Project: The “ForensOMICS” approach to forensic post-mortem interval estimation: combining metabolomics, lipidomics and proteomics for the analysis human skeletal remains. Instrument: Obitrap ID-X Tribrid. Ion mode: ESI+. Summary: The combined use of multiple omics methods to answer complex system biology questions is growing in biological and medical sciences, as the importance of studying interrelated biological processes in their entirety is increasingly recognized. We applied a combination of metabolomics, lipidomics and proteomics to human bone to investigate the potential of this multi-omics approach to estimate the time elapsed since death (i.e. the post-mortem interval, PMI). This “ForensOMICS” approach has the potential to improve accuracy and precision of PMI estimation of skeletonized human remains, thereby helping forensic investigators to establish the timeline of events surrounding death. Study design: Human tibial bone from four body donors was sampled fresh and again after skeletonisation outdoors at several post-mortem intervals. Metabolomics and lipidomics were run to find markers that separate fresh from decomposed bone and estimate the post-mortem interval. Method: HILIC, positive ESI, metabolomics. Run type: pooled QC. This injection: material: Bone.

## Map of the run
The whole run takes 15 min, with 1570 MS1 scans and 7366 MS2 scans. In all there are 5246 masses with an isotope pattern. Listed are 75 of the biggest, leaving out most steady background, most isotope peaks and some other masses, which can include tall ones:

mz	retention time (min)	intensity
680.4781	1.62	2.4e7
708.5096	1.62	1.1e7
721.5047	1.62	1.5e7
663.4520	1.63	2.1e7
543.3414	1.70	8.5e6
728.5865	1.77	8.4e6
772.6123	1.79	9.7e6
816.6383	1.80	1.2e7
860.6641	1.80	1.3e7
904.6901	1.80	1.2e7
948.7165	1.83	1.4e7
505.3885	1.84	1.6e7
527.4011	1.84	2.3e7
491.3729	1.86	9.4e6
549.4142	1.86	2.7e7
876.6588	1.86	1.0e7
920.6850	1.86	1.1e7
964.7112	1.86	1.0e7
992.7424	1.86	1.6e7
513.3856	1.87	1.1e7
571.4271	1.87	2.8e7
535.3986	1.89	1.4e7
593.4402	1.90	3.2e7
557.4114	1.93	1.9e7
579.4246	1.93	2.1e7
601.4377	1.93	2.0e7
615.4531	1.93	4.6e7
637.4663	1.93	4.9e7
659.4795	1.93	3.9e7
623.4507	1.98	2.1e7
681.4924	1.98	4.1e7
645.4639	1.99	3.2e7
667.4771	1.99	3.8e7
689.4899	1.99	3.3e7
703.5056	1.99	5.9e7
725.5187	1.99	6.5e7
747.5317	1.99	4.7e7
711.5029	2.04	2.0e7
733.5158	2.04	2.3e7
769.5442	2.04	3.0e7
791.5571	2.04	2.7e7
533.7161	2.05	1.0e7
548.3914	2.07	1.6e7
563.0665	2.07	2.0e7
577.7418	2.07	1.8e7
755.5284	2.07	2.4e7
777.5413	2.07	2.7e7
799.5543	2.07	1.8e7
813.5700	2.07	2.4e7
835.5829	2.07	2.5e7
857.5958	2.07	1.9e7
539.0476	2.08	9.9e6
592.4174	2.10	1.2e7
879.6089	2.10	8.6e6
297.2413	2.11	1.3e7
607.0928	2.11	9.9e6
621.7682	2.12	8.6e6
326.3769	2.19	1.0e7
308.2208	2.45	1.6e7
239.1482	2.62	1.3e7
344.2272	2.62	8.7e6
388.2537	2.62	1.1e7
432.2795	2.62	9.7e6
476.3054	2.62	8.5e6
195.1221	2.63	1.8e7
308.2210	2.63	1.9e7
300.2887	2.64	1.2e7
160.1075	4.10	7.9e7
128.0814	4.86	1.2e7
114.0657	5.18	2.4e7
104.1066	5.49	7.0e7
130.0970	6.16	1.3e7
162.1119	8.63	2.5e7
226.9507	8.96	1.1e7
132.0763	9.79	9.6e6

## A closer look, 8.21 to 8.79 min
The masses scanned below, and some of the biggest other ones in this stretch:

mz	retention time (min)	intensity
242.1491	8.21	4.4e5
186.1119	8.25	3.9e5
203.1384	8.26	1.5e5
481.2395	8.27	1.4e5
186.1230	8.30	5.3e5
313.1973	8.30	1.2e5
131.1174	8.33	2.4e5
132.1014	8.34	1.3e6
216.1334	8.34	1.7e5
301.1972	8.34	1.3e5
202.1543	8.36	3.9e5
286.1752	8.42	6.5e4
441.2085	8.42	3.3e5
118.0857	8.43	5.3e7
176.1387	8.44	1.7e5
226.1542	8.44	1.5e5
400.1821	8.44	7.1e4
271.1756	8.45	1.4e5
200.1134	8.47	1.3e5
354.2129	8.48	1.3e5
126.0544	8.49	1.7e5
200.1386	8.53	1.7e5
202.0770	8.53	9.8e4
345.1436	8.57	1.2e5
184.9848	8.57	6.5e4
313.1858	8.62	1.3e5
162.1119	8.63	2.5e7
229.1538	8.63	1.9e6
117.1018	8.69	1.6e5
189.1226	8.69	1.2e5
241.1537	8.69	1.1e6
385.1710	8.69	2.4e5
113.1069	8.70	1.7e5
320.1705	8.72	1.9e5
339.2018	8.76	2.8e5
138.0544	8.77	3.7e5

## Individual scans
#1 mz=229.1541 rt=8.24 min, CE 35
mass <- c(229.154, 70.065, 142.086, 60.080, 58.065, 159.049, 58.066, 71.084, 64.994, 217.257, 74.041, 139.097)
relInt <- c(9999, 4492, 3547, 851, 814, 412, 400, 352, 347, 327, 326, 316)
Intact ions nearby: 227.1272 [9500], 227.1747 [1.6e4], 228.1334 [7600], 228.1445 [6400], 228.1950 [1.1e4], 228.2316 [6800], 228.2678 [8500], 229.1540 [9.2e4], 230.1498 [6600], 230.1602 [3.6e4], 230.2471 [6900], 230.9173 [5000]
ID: Not annotated.

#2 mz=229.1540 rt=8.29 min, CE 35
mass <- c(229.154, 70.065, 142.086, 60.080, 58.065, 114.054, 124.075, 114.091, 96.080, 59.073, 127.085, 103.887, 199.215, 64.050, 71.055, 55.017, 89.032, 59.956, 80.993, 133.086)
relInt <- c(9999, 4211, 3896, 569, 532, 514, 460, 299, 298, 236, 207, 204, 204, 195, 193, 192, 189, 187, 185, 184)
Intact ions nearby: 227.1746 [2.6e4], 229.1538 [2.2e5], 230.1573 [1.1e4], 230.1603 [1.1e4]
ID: Tentatively Tmap, CC(C(=O)N1CCCC1C(=O)[O-])[N+](C)(C)C (C11H21N2O3, [M]+). Estimated probability 0.68. Class: Carboxylic acids and derivatives.
Ranked candidates for C11H20N2O3 [M]+:
- Tmap, CC(C(=O)N1CCCC1C(=O)[O-])[N+](C)(C)C (0.68)
- none of these (0.32)
Assigned peaks:
- 229.154 precursor
- 142.086 C7H12NO2+
- 127.085 C6H11N2O+
- 124.075 C7H10NO+
- 114.091 C6H12NO+
- 114.054 C5H8NO2+
- 96.080 C6H10N+
- 70.065 C4H8N+
- 60.080 C3H10N+
- 58.065 C3H8N+
- 55.017 C3H3O+

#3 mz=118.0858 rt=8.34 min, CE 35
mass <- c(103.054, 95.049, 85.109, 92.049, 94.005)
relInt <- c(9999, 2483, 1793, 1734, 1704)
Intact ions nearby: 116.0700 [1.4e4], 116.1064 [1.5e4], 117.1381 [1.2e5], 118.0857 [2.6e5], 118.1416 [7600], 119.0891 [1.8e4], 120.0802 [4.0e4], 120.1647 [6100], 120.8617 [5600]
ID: Composition C5H12NO2+; not identified further. Some main peaks are unassigned, so the spectrum may be mixed.

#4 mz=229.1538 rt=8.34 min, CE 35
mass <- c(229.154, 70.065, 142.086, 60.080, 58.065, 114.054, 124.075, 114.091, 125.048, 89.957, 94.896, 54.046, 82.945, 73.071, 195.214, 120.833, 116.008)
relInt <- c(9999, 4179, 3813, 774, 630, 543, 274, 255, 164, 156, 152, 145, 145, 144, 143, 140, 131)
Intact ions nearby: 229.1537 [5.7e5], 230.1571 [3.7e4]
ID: Tentatively Tmap, CC(C(=O)N1CCCC1C(=O)[O-])[N+](C)(C)C (C11H21N2O3, [M]+). Estimated probability 0.69.
Ranked candidates for C11H20N2O3 [M]+:
- Tmap, CC(C(=O)N1CCCC1C(=O)[O-])[N+](C)(C)C (0.69)
- none of these (0.31)
Assigned peaks:
- 229.154 precursor
- 142.086 C7H12NO2+
- 124.075 C7H10NO+
- 114.091 C6H12NO+
- 114.054 C5H8NO2+
- 70.065 C4H8N+
- 60.080 C3H10N+
- 58.065 C3H8N+

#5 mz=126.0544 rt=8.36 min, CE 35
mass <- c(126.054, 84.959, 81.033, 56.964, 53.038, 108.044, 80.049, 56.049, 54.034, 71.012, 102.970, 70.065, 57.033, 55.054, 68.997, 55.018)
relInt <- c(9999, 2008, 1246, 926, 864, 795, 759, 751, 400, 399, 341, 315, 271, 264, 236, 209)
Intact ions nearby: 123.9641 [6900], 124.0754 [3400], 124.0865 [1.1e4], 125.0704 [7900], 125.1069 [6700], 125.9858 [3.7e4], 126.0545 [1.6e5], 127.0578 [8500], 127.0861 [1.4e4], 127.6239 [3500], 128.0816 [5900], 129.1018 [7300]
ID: Ion C6H8NO2+, likely [M+H]+ of C6H7NO2; structure open. Estimated probability 0.80.
Ranked candidates for C6H7NO2 [M+H]+:
- 7-methyl-4H-1,4-oxazepin-5-one, CC1=CC(=O)NC=CO1 (0.09)
- 2-methyl-4H-1,4-oxazepin-5-one, CC1=CNC(=O)C=CO1 (0.06)
- Cc1occc(=O)c1N (in silico) (0.04)
- 2-methyl-1,4-oxazepin-6-ol, CC1=CN=CC(O)=CO1 (0.03)
- Cc1c(N)occc1=O (in silico) (0.03)
- none of these (0.75)
Assigned peaks:
- 126.054 precursor
- 108.044 C6H6NO+
- 81.033 C5H5O+
- 80.049 C5H6N+
- 71.012 C3H3O2+
- 70.065 C4H8N+
- 68.997 C3HO2+
- 57.033 C3H5O+
- 56.049 C3H6N+
- 55.054 C4H7+
- 55.018 C3H3O+
- 54.034 C3H4N+
- 53.038 C4H5+

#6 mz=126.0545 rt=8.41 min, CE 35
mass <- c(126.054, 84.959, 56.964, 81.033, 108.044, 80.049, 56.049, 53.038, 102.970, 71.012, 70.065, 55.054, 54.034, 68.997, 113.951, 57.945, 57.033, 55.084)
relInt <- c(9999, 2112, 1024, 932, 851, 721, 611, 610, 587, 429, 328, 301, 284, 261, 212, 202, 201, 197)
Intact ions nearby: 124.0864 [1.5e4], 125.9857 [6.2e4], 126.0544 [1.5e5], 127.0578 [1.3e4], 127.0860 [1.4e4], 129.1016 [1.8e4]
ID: Ion C6H8NO2+, likely [M+H]+ of C6H7NO2; structure open. Estimated probability 0.79.
Ranked candidates for C6H7NO2 [M+H]+:
- 7-methyl-4H-1,4-oxazepin-5-one, CC1=CC(=O)NC=CO1 (0.09)
- 2-methyl-4H-1,4-oxazepin-5-one, CC1=CNC(=O)C=CO1 (0.06)
- Cc1occc(=O)c1N (in silico) (0.04)
- 2-methyl-1,4-oxazepin-6-ol, CC1=CN=CC(O)=CO1 (0.03)
- Cc1c(N)occc1=O (in silico) (0.03)
- none of these (0.75)
Assigned peaks:
- 126.054 precursor
- 108.044 C6H6NO+
- 81.033 C5H5O+
- 80.049 C5H6N+
- 71.012 C3H3O2+
- 70.065 C4H8N+
- 68.997 C3HO2+
- 57.033 C3H5O+
- 56.049 C3H6N+
- 55.054 C4H7+
- 54.034 C3H4N+
- 53.038 C4H5+

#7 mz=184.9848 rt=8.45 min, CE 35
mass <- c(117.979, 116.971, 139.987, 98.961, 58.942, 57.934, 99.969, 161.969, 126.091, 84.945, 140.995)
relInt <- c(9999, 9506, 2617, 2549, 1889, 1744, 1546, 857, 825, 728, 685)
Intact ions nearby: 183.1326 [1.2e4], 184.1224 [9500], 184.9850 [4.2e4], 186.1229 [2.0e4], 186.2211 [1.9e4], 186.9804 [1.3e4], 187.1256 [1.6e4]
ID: Reads as inorganic or metal-containing ion. Estimated probability 0.80.

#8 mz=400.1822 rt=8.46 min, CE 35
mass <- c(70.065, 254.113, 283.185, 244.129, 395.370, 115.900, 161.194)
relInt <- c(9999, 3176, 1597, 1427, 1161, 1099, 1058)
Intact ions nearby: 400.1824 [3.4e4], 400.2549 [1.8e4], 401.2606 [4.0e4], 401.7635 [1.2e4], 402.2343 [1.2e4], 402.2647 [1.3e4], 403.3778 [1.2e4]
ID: Ion C16H26N5O7+, likely [M+H]+ of C16H25N5O7; structure open. Estimated probability 0.74.
Assigned peaks:
- 254.113 C11H16N3O4+
- 70.065 C4H8N+

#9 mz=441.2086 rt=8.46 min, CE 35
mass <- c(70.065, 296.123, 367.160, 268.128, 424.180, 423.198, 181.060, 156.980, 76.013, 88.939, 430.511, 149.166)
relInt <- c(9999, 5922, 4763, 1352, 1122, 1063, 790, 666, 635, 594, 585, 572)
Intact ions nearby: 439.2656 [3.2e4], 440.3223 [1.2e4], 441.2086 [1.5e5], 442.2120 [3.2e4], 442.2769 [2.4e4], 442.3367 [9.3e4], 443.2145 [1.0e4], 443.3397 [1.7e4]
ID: Tentative composition C18H29N6O7+. Another ion of the same compound would help confirm this. Estimated probability 0.52.
Assigned peaks:
- 424.180 C18H26N5O7+
- 296.123 C13H18N3O5+
- 268.128 C12H18N3O4+
- 181.060 C8H9N2O3+
- 70.065 C4H8N+

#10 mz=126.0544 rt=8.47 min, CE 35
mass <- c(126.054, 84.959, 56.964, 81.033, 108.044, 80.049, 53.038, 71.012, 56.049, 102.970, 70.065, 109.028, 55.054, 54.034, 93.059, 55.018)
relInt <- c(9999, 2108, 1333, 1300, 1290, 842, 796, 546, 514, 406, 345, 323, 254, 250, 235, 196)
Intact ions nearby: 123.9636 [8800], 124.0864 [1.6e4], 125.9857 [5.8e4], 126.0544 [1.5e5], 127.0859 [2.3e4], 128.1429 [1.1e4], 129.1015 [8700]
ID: Ion C6H8NO2+, likely [M+H]+ of C6H7NO2; structure open. Estimated probability 0.80.
Ranked candidates for C6H7NO2 [M+H]+:
- 7-methyl-4H-1,4-oxazepin-5-one, CC1=CC(=O)NC=CO1 (0.09)
- 2-methyl-4H-1,4-oxazepin-5-one, CC1=CNC(=O)C=CO1 (0.06)
- Cc1occc(=O)c1N (in silico) (0.04)
- 2-methyl-1,4-oxazepin-6-ol, CC1=CN=CC(O)=CO1 (0.03)
- Cc1c(N)occc1=O (in silico) (0.03)
- none of these (0.75)
Assigned peaks:
- 126.054 precursor
- 109.028 C6H5O2+
- 108.044 C6H6NO+
- 81.033 C5H5O+
- 80.049 C5H6N+
- 71.012 C3H3O2+
- 70.065 C4H8N+
- 56.049 C3H6N+
- 55.054 C4H7+
- 55.018 C3H3O+
- 54.034 C3H4N+
- 53.038 C4H5+

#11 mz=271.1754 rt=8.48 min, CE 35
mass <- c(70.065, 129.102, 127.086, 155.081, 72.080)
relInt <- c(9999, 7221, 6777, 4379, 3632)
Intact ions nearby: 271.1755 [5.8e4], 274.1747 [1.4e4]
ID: Ion C12H23N4O3+, likely [M+H]+ of C12H22N4O3; structure open. Estimated probability 0.88.
Ranked candidates for C12H22N4O3 [M+H]+:
- CC(C)C(NC(=O)CNC(=O)C1CCCN1)C(N)=O (in silico) (0.09)
- CC(C)C(NC(=O)C1CCCN1C(=O)CN)C(N)=O (in silico) (0.06)
- none of these (0.85)
Assigned peaks:
- 155.081 C7H11N2O2+
- 129.102 C6H13N2O+
- 127.086 C6H11N2O+
- 72.080 C4H10N+
- 70.065 C4H8N+

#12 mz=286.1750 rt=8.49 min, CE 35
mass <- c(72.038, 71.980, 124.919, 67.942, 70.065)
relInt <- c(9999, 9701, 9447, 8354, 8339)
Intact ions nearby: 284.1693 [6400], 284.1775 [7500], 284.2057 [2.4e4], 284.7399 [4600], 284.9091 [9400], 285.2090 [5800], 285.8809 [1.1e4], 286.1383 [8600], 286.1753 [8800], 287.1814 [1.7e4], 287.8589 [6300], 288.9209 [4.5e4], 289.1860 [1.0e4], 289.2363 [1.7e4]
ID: Composition C13H24N3O4+; not identified further. This scan alone may not settle the call. Some main peaks are unassigned, so the spectrum may be mixed. The spectrum may be mixed.

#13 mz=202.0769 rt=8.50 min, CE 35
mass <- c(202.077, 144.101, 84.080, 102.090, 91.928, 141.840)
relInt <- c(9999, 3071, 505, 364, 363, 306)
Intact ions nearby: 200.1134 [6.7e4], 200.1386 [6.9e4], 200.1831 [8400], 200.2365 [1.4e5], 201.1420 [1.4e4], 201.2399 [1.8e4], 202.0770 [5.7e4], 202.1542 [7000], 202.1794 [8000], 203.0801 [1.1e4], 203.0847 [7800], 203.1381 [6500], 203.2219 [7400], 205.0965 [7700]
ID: Unknown.

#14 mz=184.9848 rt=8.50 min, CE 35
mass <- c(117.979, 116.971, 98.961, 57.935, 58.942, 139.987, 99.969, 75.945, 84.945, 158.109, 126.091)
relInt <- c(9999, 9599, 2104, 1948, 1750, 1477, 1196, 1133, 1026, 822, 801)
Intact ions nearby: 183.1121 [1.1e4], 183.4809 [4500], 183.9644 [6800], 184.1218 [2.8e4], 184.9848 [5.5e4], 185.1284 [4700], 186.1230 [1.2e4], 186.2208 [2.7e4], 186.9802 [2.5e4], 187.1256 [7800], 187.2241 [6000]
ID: Reads as inorganic or metal-containing ion. Estimated probability 0.80.

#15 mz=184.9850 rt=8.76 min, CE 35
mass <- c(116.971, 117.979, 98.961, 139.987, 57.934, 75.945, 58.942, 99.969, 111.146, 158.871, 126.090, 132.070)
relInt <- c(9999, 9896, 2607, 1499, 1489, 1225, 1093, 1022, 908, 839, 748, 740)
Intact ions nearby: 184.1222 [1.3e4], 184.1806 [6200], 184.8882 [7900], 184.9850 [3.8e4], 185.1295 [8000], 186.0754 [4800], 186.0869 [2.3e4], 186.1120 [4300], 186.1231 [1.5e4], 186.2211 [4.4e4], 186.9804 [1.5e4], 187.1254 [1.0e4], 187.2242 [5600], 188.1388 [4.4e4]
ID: Reads as inorganic or metal-containing ion. Estimated probability 0.80.

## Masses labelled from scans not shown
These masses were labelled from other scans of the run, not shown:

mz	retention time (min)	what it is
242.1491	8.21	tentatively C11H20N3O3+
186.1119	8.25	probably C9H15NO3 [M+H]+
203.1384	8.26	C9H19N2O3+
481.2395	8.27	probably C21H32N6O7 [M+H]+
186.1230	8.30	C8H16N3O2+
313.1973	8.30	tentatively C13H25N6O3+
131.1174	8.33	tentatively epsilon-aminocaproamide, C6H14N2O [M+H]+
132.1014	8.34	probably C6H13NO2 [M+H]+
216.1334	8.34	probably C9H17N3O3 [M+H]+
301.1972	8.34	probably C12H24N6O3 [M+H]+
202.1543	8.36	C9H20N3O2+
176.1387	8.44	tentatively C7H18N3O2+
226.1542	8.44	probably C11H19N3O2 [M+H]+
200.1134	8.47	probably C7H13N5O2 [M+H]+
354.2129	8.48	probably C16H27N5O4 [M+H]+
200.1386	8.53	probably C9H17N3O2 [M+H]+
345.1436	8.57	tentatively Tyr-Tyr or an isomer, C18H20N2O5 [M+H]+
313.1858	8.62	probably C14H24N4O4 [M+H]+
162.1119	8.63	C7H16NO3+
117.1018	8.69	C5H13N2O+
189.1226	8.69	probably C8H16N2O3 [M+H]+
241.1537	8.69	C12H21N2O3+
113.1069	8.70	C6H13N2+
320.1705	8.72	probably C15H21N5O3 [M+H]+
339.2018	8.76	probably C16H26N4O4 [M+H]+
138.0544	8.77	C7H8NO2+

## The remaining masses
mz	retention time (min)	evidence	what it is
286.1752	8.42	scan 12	probably C13H24N3O4+ (the spectrum may be mixed)
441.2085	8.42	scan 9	tentatively C18H29N6O7+
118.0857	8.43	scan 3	probably C5H12NO2+ (the spectrum may be mixed)
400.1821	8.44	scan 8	probably C16H25N5O7 [M+H]+
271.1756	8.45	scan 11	probably C12H22N4O3 [M+H]+
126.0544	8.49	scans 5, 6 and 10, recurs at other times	probably C6H7NO2 [M+H]+ (perhaps background, or a peak's tail)
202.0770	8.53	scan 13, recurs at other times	unknown (perhaps background, or a peak's tail)
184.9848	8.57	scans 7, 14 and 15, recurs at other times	probably an inorganic or metal-containing ion (perhaps background, or a peak's tail)
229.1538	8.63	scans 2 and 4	tentatively Tmap, C11H21N2O3 [M]+
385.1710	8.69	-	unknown